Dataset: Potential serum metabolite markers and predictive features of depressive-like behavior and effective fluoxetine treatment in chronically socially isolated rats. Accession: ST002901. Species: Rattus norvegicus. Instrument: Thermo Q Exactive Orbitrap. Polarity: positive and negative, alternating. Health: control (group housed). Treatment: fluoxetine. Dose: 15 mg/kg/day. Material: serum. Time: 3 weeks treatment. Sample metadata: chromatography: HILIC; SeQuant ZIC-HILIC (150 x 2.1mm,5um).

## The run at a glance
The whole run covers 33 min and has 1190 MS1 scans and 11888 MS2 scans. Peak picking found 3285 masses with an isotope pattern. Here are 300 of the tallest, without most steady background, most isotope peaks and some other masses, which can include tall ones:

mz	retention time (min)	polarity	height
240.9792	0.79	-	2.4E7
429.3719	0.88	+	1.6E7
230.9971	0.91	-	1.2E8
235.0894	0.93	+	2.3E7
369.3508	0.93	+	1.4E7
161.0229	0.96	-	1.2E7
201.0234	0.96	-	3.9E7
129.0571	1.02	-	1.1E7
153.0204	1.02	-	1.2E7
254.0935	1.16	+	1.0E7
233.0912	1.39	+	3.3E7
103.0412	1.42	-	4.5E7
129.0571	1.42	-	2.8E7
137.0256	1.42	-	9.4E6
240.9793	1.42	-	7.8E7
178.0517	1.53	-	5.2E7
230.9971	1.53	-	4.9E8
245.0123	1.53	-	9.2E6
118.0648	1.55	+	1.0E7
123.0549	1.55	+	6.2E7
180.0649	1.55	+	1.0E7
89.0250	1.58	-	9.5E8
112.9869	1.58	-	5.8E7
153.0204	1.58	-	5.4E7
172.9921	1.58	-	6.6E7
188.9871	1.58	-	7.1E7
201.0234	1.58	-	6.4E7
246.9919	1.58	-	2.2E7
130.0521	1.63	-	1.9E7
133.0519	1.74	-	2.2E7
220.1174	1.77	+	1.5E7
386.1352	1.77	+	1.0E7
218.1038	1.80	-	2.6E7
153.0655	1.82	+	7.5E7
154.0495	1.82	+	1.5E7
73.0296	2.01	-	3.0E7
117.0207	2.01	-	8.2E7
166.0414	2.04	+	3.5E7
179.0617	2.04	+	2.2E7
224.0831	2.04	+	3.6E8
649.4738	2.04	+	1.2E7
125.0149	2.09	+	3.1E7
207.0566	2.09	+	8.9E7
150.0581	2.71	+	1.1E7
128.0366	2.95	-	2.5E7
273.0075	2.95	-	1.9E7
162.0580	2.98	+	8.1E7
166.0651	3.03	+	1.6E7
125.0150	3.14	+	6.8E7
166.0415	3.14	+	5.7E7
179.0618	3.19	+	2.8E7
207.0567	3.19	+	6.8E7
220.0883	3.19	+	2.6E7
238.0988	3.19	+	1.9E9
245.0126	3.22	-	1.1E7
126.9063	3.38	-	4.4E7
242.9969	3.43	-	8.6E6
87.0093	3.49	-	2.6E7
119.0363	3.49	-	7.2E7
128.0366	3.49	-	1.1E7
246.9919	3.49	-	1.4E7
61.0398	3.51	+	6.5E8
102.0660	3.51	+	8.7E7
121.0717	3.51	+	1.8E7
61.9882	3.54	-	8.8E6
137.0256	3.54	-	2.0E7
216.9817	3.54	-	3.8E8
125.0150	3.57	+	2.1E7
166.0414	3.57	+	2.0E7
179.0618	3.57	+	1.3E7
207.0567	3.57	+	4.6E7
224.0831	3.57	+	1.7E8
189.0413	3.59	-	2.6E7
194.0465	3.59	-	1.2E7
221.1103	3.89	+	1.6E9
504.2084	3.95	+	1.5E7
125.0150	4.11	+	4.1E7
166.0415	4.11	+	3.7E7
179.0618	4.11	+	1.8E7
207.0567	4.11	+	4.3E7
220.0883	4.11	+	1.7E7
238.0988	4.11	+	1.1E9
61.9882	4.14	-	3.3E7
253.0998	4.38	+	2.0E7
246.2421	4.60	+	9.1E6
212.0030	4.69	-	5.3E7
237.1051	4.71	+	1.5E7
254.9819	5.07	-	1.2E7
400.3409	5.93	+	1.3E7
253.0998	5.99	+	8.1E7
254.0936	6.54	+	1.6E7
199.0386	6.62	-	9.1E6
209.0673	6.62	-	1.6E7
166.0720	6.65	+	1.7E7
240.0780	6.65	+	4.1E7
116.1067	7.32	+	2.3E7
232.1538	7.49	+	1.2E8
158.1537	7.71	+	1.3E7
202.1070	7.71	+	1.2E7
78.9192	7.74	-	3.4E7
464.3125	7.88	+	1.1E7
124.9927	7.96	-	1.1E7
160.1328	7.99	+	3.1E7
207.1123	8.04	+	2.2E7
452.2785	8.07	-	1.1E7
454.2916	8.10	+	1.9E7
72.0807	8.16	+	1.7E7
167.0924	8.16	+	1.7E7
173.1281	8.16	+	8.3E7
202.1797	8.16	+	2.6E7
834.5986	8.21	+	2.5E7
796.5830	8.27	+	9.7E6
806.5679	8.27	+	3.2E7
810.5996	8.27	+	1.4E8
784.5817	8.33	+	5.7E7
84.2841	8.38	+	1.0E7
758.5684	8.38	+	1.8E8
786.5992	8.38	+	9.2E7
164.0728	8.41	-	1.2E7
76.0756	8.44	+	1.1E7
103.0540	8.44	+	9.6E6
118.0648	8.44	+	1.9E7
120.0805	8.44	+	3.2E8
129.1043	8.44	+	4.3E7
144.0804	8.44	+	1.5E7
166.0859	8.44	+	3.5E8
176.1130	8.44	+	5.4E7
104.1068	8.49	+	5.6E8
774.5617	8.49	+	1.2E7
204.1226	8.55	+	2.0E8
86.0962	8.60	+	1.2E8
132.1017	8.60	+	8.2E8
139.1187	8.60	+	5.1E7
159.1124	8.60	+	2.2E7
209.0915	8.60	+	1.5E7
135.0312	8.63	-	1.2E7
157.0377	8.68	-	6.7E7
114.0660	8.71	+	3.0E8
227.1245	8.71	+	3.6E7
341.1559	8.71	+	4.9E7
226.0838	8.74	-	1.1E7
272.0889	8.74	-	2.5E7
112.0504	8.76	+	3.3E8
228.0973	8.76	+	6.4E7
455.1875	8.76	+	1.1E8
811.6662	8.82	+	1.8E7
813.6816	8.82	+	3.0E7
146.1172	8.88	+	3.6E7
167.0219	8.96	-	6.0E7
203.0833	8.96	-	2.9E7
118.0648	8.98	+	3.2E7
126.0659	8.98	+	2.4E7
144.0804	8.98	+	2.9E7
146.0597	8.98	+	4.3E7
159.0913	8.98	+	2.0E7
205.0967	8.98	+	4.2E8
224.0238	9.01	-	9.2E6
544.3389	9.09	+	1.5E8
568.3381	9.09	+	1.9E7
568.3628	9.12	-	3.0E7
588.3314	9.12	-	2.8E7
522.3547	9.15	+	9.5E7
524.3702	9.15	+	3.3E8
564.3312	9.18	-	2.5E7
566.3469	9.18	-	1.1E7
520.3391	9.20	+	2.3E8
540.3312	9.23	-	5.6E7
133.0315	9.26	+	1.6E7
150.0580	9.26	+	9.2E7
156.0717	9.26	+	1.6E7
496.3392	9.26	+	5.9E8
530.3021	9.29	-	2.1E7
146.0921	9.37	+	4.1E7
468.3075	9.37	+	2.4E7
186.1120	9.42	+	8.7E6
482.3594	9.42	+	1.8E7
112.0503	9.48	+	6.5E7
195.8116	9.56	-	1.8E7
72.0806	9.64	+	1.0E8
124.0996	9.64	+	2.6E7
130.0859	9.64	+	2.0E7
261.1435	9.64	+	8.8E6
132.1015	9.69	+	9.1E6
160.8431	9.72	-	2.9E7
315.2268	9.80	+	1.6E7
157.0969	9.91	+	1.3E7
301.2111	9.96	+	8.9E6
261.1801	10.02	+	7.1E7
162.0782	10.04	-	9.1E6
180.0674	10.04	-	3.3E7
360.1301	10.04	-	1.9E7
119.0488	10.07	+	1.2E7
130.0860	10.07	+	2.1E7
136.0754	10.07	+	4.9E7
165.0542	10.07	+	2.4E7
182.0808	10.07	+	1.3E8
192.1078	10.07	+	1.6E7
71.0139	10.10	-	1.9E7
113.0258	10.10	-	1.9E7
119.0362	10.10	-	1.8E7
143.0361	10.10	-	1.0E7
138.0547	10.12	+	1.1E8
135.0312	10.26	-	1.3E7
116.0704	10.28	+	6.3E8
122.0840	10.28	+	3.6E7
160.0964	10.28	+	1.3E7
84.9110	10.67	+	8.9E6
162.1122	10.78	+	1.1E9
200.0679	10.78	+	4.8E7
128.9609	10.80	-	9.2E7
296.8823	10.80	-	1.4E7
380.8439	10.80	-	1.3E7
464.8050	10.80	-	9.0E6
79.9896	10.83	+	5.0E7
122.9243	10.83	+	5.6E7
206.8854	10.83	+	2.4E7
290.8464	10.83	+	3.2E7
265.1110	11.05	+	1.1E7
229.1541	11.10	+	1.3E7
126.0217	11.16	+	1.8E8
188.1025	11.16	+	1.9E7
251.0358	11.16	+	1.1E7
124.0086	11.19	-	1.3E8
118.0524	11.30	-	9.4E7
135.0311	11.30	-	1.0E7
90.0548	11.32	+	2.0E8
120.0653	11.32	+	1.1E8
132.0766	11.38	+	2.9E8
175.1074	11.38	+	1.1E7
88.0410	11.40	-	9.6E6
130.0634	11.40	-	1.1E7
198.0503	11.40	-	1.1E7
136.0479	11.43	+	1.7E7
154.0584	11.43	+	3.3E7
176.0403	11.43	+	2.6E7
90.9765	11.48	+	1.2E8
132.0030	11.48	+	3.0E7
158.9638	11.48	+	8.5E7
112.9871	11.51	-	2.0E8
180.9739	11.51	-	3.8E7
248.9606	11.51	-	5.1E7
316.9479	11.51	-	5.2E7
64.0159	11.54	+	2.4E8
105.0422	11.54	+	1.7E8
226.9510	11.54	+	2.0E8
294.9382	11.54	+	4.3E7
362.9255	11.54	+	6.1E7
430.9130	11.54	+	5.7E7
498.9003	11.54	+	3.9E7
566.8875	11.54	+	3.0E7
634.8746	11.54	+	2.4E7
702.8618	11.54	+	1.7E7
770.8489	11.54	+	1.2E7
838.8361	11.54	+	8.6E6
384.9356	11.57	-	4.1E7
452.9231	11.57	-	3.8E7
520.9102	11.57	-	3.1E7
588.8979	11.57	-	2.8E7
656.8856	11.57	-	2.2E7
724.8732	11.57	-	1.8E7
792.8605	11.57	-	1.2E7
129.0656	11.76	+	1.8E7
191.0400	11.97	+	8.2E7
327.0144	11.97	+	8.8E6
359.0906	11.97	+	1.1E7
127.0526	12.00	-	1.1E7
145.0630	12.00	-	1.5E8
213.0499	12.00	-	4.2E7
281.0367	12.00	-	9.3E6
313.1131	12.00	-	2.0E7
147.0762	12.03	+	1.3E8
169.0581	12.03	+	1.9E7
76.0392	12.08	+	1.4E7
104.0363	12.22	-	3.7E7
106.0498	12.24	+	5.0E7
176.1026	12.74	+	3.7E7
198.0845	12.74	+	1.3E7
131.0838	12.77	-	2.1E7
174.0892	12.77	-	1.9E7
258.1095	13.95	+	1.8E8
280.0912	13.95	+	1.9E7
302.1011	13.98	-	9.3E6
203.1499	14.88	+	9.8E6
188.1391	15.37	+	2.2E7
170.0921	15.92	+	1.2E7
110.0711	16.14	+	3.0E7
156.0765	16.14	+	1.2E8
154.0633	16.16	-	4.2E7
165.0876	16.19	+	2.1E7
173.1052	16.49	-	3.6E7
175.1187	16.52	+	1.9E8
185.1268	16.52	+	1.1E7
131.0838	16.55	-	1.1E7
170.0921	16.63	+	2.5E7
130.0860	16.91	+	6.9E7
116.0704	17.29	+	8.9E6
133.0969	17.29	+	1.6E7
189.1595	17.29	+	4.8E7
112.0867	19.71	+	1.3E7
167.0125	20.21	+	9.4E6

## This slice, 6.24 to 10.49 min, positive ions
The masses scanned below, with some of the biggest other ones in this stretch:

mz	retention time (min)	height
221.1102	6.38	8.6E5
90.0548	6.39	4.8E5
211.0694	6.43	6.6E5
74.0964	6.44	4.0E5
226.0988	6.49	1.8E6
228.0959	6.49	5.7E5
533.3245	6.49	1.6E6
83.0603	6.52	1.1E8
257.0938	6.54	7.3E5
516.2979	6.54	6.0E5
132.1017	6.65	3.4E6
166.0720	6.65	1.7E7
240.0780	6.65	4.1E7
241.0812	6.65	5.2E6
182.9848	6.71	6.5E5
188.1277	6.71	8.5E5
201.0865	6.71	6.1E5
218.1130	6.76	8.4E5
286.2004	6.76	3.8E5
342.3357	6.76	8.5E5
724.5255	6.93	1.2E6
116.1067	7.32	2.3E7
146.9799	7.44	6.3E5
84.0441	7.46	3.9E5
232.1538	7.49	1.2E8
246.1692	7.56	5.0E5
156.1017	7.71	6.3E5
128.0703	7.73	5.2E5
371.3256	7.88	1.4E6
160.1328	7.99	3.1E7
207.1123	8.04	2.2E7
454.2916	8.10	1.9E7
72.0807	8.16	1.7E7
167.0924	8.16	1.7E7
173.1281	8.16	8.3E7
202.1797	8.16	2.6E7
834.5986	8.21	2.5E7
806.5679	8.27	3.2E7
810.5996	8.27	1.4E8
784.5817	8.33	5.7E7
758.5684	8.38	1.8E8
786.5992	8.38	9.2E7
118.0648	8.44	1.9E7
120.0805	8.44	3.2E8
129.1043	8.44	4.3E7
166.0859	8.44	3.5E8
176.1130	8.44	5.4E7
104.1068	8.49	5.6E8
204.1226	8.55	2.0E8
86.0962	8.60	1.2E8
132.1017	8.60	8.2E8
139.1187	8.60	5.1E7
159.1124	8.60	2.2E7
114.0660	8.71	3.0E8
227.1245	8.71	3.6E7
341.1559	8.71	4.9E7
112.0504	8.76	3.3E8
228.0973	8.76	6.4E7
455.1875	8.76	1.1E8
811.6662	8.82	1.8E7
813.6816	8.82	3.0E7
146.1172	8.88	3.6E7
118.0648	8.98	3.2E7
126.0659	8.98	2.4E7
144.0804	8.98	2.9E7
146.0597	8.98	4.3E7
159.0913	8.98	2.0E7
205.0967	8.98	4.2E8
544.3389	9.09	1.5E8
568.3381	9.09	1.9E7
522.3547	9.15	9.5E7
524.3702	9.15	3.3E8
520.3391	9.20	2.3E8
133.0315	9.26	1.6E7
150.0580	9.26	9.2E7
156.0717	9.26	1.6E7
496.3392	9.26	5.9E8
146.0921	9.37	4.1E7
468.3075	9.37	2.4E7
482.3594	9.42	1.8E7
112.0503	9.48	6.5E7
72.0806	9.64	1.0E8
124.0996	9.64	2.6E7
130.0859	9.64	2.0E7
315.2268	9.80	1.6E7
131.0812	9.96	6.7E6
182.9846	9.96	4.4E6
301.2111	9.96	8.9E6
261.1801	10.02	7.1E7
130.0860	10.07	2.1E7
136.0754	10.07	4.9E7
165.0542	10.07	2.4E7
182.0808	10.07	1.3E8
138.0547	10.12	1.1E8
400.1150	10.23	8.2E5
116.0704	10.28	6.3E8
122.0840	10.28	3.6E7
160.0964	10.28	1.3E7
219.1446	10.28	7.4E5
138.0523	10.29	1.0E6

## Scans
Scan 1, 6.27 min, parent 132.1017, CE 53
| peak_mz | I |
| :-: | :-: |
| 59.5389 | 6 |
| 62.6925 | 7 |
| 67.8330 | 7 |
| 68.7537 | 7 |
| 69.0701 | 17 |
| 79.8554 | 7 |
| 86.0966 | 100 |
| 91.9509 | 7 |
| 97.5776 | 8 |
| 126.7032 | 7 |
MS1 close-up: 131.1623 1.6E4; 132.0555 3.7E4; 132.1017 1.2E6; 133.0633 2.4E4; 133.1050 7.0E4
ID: C6H14NO2+; most likely C6H13NO2 as [M+H]+. No structure assigned. Confidence 0.77.
Fragment ions:
69.0701 = C5H9+ loss of CH5NO2
86.0966 = C5H12N+ loss of CH2O2
Structure candidates for C6H13NO2 [M+H]+, most likely first:
Isoleucine, CCC(C)C(N)C(=O)O: 41%
Leucine, CC(C)CC(N)C(=O)O: 12%
2-hydroxy-3-methylpentanamide, CCC(C)C(O)C(N)=O: 5%
other: 42%

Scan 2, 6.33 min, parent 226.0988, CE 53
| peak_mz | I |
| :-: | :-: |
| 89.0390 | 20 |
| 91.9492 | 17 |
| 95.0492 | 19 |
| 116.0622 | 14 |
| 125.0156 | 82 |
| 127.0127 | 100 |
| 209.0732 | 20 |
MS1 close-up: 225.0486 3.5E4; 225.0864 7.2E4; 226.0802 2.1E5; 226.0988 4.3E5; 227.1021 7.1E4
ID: Ion formula C12H17ClNO+; adduct and structure open. Confidence 0.95.
Fragment ions:
89.0390 = C7H5+ loss of C5H12ClNO
95.0492 = C6H7O+ loss of C6H10ClN
116.0622 = C9H8+•
125.0156 = C7H6Cl+ loss of C5H11NO
209.0732 = C12H14ClO+ loss of NH3

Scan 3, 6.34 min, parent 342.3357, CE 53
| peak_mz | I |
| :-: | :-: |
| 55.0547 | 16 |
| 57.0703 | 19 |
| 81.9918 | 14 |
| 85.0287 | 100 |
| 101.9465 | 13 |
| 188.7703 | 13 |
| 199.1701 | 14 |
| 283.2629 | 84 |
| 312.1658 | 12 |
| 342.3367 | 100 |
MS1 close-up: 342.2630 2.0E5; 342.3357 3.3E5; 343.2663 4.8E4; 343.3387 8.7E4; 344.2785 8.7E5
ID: Ion formula probably C21H44NO2+. Confidence 0.75.
Fragment ions:
55.0547 = C4H7+
57.0703 = C4H9+
85.0287 = C4H5O2+
199.1701 = C12H23O2+ loss of C9H21N
342.3367 = C21H44NO2+ (precursor)
Structure candidates for C21H44NO2 [M]+, most likely first:
hexadecanoylcholine, CCCCCCCCCCCCCCCC(=O)OCC[N+](C)(C)C: 19%
other: 81%

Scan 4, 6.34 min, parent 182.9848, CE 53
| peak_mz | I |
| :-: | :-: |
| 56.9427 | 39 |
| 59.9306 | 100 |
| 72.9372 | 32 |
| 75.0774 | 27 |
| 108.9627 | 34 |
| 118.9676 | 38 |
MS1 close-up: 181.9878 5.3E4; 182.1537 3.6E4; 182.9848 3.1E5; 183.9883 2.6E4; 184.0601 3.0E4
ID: Reads as inorganic or metal-containing ion. Confidence 0.80.

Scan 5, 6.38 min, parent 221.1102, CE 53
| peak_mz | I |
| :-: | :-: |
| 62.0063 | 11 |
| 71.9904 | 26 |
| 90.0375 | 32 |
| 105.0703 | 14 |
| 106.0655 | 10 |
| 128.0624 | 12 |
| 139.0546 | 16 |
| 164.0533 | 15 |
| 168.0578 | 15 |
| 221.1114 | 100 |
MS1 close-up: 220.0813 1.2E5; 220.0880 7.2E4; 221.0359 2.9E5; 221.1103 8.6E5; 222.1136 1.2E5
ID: [M+H]+ of C12H16N2S, probably Xylazine, Cc1cccc(C)c1NC1=NCCCS1. Confidence 0.76.
Fragment ions:
62.0063 = CH4NS+ loss of C11H13N
71.9904 = C2H2NS+ loss of C10H15N
90.0375 = C3H8NS+ loss of C9H9N
105.0703 = C8H9+ loss of C4H8N2S
106.0655 = C7H8N+ loss of C5H9NS
128.0624 = C10H8+•
164.0533 = C9H10NS+ loss of C3H7N
221.1114 = C12H17N2S+ (precursor)
Structure candidates for C12H16N2S [M+H]+, most likely first:
Xylazine, Cc1cccc(C)c1NC1=NCCCS1: 76%
other: 24%

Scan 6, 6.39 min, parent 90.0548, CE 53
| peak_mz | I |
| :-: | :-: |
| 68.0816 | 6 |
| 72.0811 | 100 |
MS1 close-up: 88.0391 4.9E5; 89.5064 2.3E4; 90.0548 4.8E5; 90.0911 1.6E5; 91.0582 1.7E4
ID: Ion formula C3H8NO2+; adduct and structure open. A better scan would help confirm this. Much of the strong signal is not assigned to this ion.

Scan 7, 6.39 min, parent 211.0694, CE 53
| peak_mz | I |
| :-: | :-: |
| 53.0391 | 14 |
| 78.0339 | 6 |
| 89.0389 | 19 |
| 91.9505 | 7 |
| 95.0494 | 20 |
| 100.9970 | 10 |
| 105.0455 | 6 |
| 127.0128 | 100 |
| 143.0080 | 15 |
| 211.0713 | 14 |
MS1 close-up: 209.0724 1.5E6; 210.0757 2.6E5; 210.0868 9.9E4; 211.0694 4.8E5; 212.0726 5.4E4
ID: Ion formula C12H14ClO+; adduct and structure open. What was isolated is the M+2 isotope of that ion.

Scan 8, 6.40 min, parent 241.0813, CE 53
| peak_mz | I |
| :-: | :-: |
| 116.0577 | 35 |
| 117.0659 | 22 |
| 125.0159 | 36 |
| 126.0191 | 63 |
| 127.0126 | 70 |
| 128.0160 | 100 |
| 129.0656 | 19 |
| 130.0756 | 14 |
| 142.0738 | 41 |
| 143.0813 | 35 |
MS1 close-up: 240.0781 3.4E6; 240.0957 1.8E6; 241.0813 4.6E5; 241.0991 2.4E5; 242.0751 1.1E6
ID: Ion formula C12H15ClNO2+; adduct and structure open. What was isolated is the M+1 isotope of that ion.

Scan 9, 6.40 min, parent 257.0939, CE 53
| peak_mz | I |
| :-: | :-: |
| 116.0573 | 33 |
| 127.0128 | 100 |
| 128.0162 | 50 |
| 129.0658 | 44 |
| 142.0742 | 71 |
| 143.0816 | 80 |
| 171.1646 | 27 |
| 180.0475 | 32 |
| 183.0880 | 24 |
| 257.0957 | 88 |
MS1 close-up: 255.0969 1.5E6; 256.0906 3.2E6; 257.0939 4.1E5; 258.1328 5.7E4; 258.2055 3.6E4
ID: No confident match or formula.

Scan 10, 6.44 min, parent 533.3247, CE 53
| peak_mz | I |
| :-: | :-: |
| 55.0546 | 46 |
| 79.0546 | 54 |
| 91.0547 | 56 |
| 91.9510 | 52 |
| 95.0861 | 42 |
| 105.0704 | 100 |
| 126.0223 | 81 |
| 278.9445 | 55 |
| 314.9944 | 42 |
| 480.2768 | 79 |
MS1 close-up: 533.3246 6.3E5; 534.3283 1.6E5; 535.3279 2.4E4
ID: Ion formula probably C26H49N2O7S+. Confidence 0.67.
Fragment ions:
55.0546 = C4H7+
79.0546 = C6H7+
91.0547 = C7H7+
95.0861 = C7H11+
105.0704 = C8H9+
126.0223 = C2H8NO3S+

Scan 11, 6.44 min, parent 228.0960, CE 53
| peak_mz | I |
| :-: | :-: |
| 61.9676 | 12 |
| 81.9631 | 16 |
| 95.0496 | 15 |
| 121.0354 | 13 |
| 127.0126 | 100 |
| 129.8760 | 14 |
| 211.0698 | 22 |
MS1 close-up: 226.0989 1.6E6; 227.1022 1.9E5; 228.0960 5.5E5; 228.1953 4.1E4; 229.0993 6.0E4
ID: Ion formula C12H17ClNO+; adduct and structure open. What was isolated is the M+2 isotope of that ion.

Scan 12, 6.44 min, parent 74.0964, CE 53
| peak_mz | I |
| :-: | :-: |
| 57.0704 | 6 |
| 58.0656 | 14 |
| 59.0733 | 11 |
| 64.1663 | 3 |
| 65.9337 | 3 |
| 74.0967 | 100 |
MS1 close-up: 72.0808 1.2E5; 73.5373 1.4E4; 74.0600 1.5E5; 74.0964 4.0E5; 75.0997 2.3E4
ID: Ion formula C4H12N+; adduct and structure open. Confidence 1.00.
Fragment ions:
57.0704 = C4H9+ loss of NH3
58.0656 = C3H8N+ loss of CH4
74.0967 = C4H12N+ (precursor)

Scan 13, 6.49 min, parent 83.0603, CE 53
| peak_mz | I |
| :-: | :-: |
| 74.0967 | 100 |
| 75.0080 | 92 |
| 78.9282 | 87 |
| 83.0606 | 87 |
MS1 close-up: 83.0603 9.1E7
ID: Ion formula probably C4H7N2+. Much of the strong signal is not assigned to this ion.

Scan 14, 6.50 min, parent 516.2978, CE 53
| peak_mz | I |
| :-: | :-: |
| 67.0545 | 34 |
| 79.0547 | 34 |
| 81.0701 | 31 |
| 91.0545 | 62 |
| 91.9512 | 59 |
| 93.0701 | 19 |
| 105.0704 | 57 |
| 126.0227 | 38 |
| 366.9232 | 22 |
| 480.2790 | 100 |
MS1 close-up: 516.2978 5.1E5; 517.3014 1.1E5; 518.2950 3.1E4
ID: C26H46NO7S+; most likely C26H45NO7S as [M+H]+. No structure assigned. Confidence 0.93.
Fragment ions:
67.0545 = C5H7+
79.0547 = C6H7+
81.0701 = C6H9+
91.0545 = C7H7+
93.0701 = C7H9+
105.0704 = C8H9+
126.0227 = C2H8NO3S+
480.2790 = C26H42NO5S+ loss of 2 H2O
Structure candidates for C26H45NO7S [M+H]+, most likely first:
taurohyocholic acid, CC(CCC(=O)NCCS(=O)(=O)O)C1CCC2C3C(O)C(O)C4CC(O)CCC4(C)C3CCC12C: 8%
Taurocholic acid, CC(CCC(=O)NCCS(=O)(=O)O)C1CCC2C3C(O)CC4CC(O)CCC4(C)C3CC(O)C12C: 6%
CC(CCC(=O)NCCS(=O)(=O)O)C1CCC2C3C(O)CC4CC(O)CCC4(C)C3(O)CCC12C: 4%
CC(CC(O)C(=O)NCCS(=O)(=O)O)C1CCC2C3C(O)CC4CC(O)CCC4(C)C3CCC12C: 3%
other: 79%

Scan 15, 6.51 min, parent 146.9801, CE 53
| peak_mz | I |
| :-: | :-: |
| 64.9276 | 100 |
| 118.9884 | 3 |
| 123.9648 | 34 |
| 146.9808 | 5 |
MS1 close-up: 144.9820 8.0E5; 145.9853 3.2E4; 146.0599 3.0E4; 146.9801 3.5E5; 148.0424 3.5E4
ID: Reads as inorganic or metal-containing ion. A better scan would help confirm this. Confidence 0.78.

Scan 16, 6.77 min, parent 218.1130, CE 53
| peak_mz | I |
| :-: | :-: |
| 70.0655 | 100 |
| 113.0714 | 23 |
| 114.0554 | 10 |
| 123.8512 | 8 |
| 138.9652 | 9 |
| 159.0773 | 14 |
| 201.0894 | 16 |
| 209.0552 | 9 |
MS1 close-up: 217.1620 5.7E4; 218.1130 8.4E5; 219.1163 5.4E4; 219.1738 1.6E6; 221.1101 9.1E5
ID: [M+H]+ of C8H15N3O4. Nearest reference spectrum Acetylcitrulline, CC(O)=NC(CCCNC(=N)O)C(=O)O; the fit is partial, so an isomer is as likely.
Fragment ions:
70.0655 = C4H8N+ loss of C4H8N2O4
113.0714 = C5H9N2O+ loss of C3H7NO3
114.0554 = C5H8NO2+ loss of C3H8N2O2
159.0773 = C6H11N2O3+ loss of C2H5NO

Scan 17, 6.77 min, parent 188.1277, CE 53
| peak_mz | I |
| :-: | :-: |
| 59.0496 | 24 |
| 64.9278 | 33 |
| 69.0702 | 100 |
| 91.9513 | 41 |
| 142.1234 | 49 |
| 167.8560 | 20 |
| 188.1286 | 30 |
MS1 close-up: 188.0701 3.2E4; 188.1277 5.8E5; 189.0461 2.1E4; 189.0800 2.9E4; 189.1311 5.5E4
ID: Ion formula C9H18NO3+; adduct and structure open. Confidence 0.96.
Fragment ions:
59.0496 = C3H7O+ loss of C6H11NO2
69.0702 = C5H9+ loss of C4H9NO3
142.1234 = C8H16NO+ loss of CH2O2
188.1286 = C9H18NO3+ (precursor)

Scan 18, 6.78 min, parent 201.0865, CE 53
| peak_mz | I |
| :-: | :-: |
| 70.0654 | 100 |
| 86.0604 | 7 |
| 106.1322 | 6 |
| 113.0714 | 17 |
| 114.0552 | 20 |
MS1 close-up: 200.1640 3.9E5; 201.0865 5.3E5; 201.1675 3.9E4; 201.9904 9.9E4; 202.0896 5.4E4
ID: Elutes with scan 16, and the two masses fit one molecule, C8H15N3O4, as [M+H]+ there and [M+H-NH3]+ here. The ion is then C8H13N2O4+.
Fragment ions:
70.0654 = C4H8N+ loss of C4H5NO4
86.0604 = C4H8NO+ loss of C4H5NO3
113.0714 = C5H9N2O+ loss of C3H4O3
114.0552 = C5H8NO2+ loss of C3H5NO2

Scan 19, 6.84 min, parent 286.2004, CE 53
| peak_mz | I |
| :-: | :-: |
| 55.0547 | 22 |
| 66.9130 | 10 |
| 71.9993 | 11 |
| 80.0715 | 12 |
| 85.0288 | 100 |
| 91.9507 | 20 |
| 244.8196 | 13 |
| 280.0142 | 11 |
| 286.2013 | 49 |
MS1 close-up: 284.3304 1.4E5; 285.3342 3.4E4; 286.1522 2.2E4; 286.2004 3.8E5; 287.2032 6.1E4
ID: Ion formula probably C15H28NO4+. Confidence 0.72.
Fragment ions:
55.0547 = C4H7+
85.0288 = C4H5O2+
286.2013 = C15H28NO4+ (precursor)

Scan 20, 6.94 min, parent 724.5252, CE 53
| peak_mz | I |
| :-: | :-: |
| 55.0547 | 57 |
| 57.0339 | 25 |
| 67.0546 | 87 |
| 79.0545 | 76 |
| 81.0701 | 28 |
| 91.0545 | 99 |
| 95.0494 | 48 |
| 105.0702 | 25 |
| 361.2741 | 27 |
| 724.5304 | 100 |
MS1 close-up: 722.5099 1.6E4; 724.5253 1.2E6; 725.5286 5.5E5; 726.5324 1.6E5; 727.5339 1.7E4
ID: Ion formula C41H75NO7P+; adduct and structure open. Confidence 0.96. Class: Glycerophospholipids.
Fragment ions:
55.0547 = C4H7+
57.0339 = C3H5O+
67.0546 = C5H7+
79.0545 = C6H7+
81.0701 = C6H9+
91.0545 = C7H7+
95.0494 = C6H7O+
105.0702 = C8H9+
361.2741 = C23H37O3+
724.5304 = C41H75NO7P+ (precursor)

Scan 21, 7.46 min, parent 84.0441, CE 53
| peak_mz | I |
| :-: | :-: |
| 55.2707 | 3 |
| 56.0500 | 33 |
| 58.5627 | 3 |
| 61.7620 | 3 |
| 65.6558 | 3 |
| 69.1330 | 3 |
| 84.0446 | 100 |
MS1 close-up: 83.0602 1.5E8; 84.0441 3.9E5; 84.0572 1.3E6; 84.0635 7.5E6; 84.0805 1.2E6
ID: C4H6NO+; most likely C4H5NO as [M+H]+. No structure assigned. A better scan would help confirm this. Confidence 0.82. The spectrum may be mixed.
Fragment ions:
56.0500 = C3H6N+ loss of CO
84.0446 = C4H6NO+ (precursor)

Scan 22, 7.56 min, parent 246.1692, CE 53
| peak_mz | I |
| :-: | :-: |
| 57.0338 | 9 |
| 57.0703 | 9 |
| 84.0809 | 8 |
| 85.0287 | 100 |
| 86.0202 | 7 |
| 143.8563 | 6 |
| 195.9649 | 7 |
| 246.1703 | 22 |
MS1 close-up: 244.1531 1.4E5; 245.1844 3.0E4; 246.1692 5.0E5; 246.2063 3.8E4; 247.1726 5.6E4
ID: Ion formula C12H24NO4+; adduct and structure open. Confidence 1.00.
Fragment ions:
57.0338 = C3H5O+ loss of C9H19NO3
57.0703 = C4H9+ loss of C8H15NO4
84.0809 = C5H10N+ loss of C7H14O4
85.0287 = C4H5O2+ loss of C8H19NO2
246.1703 = C12H24NO4+ (precursor)

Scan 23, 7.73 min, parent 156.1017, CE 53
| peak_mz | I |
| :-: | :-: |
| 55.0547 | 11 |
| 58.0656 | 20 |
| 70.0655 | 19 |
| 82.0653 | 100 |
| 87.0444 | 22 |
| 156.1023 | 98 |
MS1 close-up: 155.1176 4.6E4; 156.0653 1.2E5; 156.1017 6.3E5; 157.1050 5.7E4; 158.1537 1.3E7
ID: Ion formula C8H14NO2+; adduct and structure open. Possibly formed in the source. Confidence 1.00.
Fragment ions:
55.0547 = C4H7+ loss of C4H7NO2
58.0656 = C3H8N+ loss of C5H6O2
70.0655 = C4H8N+ loss of C4H6O2
82.0653 = C5H8N+ loss of C3H6O2
87.0444 = C4H7O2+ loss of C4H7N
156.1023 = C8H14NO2+ (precursor)

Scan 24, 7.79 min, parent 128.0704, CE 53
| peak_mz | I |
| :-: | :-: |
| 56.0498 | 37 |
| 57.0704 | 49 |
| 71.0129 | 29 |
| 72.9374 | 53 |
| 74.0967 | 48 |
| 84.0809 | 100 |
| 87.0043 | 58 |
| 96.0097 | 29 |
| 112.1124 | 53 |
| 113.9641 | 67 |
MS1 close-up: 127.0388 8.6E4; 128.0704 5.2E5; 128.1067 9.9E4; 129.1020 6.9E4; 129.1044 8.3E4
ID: Ion formula probably C6H10NO2+. Possibly formed in the source. Much of the strong signal is not assigned to this ion.

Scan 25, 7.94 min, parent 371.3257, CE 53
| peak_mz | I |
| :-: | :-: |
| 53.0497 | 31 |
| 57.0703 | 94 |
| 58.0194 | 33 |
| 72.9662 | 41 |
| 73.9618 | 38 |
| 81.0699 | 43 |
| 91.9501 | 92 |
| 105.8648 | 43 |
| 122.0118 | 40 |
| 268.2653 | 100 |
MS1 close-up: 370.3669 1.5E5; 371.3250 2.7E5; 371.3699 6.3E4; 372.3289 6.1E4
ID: Ion formula probably C21H43N2O3+. Much of the strong signal is not assigned to this ion.

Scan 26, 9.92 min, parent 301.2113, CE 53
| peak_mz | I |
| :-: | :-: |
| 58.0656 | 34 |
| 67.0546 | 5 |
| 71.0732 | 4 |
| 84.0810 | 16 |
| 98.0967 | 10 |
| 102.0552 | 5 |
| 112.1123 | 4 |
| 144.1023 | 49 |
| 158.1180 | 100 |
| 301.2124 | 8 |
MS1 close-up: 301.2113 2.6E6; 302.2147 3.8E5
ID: Ion C15H29N2O4+; neutral C15H28N2O4, RDBE 3; structure open.
Fragment ions:
58.0656 = C3H8N+
67.0546 = C5H7+
84.0810 = C5H10N+
98.0967 = C6H12N+
102.0552 = C4H8NO2+ loss of C11H21NO2
144.1023 = C7H14NO2+ loss of C8H15NO2
158.1180 = C8H16NO2+ loss of C7H13NO2
301.2124 = C15H29N2O4+ (precursor)

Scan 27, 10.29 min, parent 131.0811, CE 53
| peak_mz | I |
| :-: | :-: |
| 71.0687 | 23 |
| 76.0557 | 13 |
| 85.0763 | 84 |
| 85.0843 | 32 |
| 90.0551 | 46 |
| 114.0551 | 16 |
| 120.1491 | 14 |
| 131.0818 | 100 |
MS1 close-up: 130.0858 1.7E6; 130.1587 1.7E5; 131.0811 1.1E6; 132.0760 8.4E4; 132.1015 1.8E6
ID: Ion formula C5H11N2O2+; adduct and structure open. Confidence 1.00.
Fragment ions:
85.0763 = C4H9N2+ loss of CH2O2
90.0551 = C3H8NO2+ loss of C2H3N
114.0551 = C5H8NO2+ loss of NH3
131.0818 = C5H11N2O2+ (precursor)

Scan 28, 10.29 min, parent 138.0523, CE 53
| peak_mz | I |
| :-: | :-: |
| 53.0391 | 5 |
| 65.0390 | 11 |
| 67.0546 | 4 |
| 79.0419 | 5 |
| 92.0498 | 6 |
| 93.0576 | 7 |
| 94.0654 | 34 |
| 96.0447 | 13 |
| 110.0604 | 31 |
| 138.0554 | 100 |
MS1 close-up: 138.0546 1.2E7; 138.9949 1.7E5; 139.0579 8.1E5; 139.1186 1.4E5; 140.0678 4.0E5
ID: Not annotated.

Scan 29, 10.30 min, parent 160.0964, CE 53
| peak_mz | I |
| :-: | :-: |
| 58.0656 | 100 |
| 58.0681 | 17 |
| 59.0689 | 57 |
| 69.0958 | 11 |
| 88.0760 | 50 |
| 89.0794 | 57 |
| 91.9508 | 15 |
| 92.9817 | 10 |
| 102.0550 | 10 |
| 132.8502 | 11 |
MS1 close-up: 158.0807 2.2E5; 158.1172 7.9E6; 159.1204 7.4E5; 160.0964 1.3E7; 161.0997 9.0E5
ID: [M+H]+ of C7H13NO3, probably Betonicine, C[N+]1(C)CC(O)CC1C(=O)[O-]. Much of the strong signal is not assigned to this ion.

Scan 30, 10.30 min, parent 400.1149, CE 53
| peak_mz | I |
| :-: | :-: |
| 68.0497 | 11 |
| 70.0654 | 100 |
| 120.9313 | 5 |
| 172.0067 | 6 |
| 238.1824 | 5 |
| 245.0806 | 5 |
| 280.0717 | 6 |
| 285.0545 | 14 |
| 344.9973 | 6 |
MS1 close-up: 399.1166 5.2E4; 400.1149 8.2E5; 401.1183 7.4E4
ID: Unassigned.

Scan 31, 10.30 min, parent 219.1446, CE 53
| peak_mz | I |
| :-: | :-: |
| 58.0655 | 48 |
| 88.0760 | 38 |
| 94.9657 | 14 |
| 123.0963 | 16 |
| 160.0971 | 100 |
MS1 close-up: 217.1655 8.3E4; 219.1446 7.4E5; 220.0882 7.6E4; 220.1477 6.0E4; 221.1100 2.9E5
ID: Ion formula probably C8H19N4O3+. Confidence 0.50.
Fragment ions:
58.0655 = C3H8N+ loss of C5H11N3O3
88.0760 = C4H10NO+ loss of C4H9N3O2
160.0971 = C7H14NO3+ loss of CH5N3

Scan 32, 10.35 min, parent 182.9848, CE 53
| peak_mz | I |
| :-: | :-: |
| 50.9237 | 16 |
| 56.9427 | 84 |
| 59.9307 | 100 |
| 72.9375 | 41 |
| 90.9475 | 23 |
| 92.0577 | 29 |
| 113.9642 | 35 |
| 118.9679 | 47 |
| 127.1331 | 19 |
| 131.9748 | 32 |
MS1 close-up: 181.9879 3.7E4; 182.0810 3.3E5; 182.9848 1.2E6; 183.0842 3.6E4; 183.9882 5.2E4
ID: Reads as inorganic or metal-containing ion. Confidence 0.80.

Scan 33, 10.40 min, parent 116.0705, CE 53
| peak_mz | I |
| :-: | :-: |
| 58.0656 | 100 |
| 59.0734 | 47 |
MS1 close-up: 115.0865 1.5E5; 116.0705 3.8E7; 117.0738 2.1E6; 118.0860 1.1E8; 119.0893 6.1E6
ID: Ion formula C5H10NO2+; adduct and structure open. Confidence 1.00.
Fragment ions:
58.0656 = C3H8N+ loss of C2H2O2
Structure candidates for C5H10NO2 [M]+, most likely first:
C[N+](C)(C)C(=O)C=O (in silico): 9%
C[N+](C)(C)C1OC1=O (in silico): 3%
other: 88%

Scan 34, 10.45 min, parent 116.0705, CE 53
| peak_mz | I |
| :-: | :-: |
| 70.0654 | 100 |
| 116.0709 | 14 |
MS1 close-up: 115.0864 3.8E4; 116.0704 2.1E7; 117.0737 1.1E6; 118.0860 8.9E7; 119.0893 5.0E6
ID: [M+H]+ of C5H9NO2, probably Proline, O=C(O)C1CCCN1. A better scan would help confirm this. Confidence 0.75.
Fragment ions:
70.0654 = C4H8N+ pyrrolinium (proline/pyrrolidine immonium)
116.0709 = C5H10NO2+ (precursor)
Structure candidates for C5H9NO2 [M+H]+, most likely first:
Proline, O=C(O)C1CCCN1: 75%
2-(prop-1-enylamino)acetic acid, CC=CNCC(=O)O: 3%
other: 22%

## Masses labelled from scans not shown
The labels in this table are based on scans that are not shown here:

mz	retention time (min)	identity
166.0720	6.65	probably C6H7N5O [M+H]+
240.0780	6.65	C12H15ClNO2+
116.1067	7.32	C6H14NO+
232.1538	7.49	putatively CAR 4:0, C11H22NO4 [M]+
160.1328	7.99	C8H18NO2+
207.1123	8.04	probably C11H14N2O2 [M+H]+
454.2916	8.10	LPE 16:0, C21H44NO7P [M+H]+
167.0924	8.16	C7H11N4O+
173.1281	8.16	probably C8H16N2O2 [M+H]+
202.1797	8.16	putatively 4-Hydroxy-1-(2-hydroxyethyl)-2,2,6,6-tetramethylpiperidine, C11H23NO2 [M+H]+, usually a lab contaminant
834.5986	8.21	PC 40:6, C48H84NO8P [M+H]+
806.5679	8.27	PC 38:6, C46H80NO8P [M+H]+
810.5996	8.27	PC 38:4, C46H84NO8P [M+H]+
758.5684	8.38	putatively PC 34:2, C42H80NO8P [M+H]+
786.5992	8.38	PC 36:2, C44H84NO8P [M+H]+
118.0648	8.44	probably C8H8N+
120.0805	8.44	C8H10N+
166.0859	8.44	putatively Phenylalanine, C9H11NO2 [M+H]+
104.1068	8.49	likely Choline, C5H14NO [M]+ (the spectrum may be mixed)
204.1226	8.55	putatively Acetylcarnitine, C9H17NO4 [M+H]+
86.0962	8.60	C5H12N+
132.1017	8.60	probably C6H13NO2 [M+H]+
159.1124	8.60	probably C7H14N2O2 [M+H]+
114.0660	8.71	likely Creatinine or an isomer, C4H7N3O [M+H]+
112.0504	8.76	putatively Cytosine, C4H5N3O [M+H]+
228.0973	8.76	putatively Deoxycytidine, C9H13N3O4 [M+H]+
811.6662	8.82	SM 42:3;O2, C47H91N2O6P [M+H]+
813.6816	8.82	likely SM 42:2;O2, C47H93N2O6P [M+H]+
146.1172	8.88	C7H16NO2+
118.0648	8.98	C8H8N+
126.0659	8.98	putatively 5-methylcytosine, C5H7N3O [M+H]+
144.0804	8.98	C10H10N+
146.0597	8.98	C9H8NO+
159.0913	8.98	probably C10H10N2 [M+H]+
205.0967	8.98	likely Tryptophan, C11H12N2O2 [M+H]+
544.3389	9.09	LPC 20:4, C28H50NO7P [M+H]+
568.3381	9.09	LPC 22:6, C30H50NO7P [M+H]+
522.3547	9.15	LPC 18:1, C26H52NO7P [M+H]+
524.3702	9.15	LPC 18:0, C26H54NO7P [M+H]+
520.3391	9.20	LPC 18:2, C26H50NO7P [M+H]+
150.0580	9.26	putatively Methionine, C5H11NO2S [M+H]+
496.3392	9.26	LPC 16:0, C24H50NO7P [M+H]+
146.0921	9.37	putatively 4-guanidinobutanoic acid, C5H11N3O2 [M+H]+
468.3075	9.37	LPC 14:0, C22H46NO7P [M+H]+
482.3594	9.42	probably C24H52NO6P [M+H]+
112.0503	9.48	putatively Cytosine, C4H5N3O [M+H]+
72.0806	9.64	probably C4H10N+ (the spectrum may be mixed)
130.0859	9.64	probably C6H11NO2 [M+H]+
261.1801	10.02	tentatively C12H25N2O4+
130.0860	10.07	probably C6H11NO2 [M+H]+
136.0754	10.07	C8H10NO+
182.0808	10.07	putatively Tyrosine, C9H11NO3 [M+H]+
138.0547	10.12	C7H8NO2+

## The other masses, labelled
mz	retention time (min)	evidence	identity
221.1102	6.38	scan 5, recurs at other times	likely Xylazine, C12H16N2S [M+H]+ (perhaps background, or a peak's tail)
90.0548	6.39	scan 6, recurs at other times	probably C3H8NO2+ (the spectrum may be mixed) (perhaps background, or a peak's tail)
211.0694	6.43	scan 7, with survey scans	probably an isotope peak of 209.0724
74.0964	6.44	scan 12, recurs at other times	C4H12N+ (perhaps background, or a peak's tail)
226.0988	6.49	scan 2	C12H17ClNO+
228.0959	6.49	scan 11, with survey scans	probably an isotope peak of 226.0988
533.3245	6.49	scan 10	tentatively C26H49N2O7S+
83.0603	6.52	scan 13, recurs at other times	tentatively C4H7N2+ (the spectrum may be mixed) (perhaps background, or a peak's tail)
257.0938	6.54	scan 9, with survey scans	probably an isotope peak of 254.0936
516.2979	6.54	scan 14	probably C26H45NO7S [M+H]+
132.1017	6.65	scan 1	probably C6H13NO2 [M+H]+
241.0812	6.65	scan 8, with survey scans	probably an isotope peak of 240.0780
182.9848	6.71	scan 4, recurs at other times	probably an inorganic or metal-containing ion (perhaps background, or a peak's tail)
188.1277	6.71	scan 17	C9H18NO3+
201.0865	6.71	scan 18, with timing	probably [M+H-NH3]+ of the molecule that gives 218.1130 (tentatively Acetylcitrulline or an isomer)
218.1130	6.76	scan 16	tentatively Acetylcitrulline or an isomer, C8H15N3O4 [M+H]+
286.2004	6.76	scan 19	tentatively C15H28NO4+
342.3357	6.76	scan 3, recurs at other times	tentatively C21H44NO2+ (perhaps background, or a peak's tail)
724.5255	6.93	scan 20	C41H75NO7P+
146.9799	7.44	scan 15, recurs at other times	probably an inorganic or metal-containing ion (perhaps background, or a peak's tail)
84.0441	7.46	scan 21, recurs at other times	probably C4H5NO [M+H]+ (the spectrum may be mixed) (perhaps background, or a peak's tail)
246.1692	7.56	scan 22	C12H24NO4+
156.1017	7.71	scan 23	C8H14NO2+
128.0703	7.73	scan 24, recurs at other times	tentatively C6H10NO2+ (the spectrum may be mixed) (perhaps background, or a peak's tail)
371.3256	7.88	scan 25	tentatively C21H43N2O3+ (the spectrum may be mixed)
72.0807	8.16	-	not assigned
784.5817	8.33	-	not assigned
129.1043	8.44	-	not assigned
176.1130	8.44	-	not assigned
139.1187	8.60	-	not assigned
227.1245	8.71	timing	probably [2M+H]+ of the molecule that gives 114.0660 (likely Creatinine or an isomer)
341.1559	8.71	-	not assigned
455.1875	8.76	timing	probably [2M+H]+ of the molecule that gives 228.0973 (putatively Deoxycytidine)
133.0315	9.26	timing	probably [M+H-NH3]+ of the molecule that gives 150.0580 (putatively Methionine)
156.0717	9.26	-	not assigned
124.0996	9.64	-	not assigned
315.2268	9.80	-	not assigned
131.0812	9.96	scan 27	C5H11N2O2+
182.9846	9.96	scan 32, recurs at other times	probably an inorganic or metal-containing ion (perhaps background, or a peak's tail)
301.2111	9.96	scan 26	C15H29N2O4+
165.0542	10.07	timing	probably [M+H-NH3]+ of the molecule that gives 182.0808 (putatively Tyrosine)
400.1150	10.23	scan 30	not assigned
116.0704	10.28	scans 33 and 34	likely Proline, C5H9NO2 [M+H]+
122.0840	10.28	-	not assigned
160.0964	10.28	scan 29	likely Betonicine, C7H13NO3 [M+H]+ (the spectrum may be mixed)
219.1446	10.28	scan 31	tentatively C8H19N4O3+
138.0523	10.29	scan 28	not assigned

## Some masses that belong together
- At 6.76 min, 2 masses probably come from one molecule, tentatively Acetylcitrulline or an isomer (C8H15N3O4): 218.1130 [M+H]+ and 201.0865 [M+H-NH3]+.
- At 8.71 min, 2 masses probably come from one molecule, likely Creatinine or an isomer (C4H7N3O): 114.0660 [M+H]+ and 227.1245 [2M+H]+.
- At 8.76 min, 2 masses probably come from one molecule, putatively Deoxycytidine (C9H13N3O4): 228.0973 [M+H]+ and 455.1875 [2M+H]+.
- At 9.26 min, 2 masses probably come from one molecule, putatively Methionine (C5H11NO2S): 150.0580 [M+H]+ and 133.0315 [M+H-NH3]+.
- At 10.07 min, 2 masses probably come from one molecule, putatively Tyrosine (C9H11NO3): 182.0808 [M+H]+ and 165.0542 [M+H-NH3]+.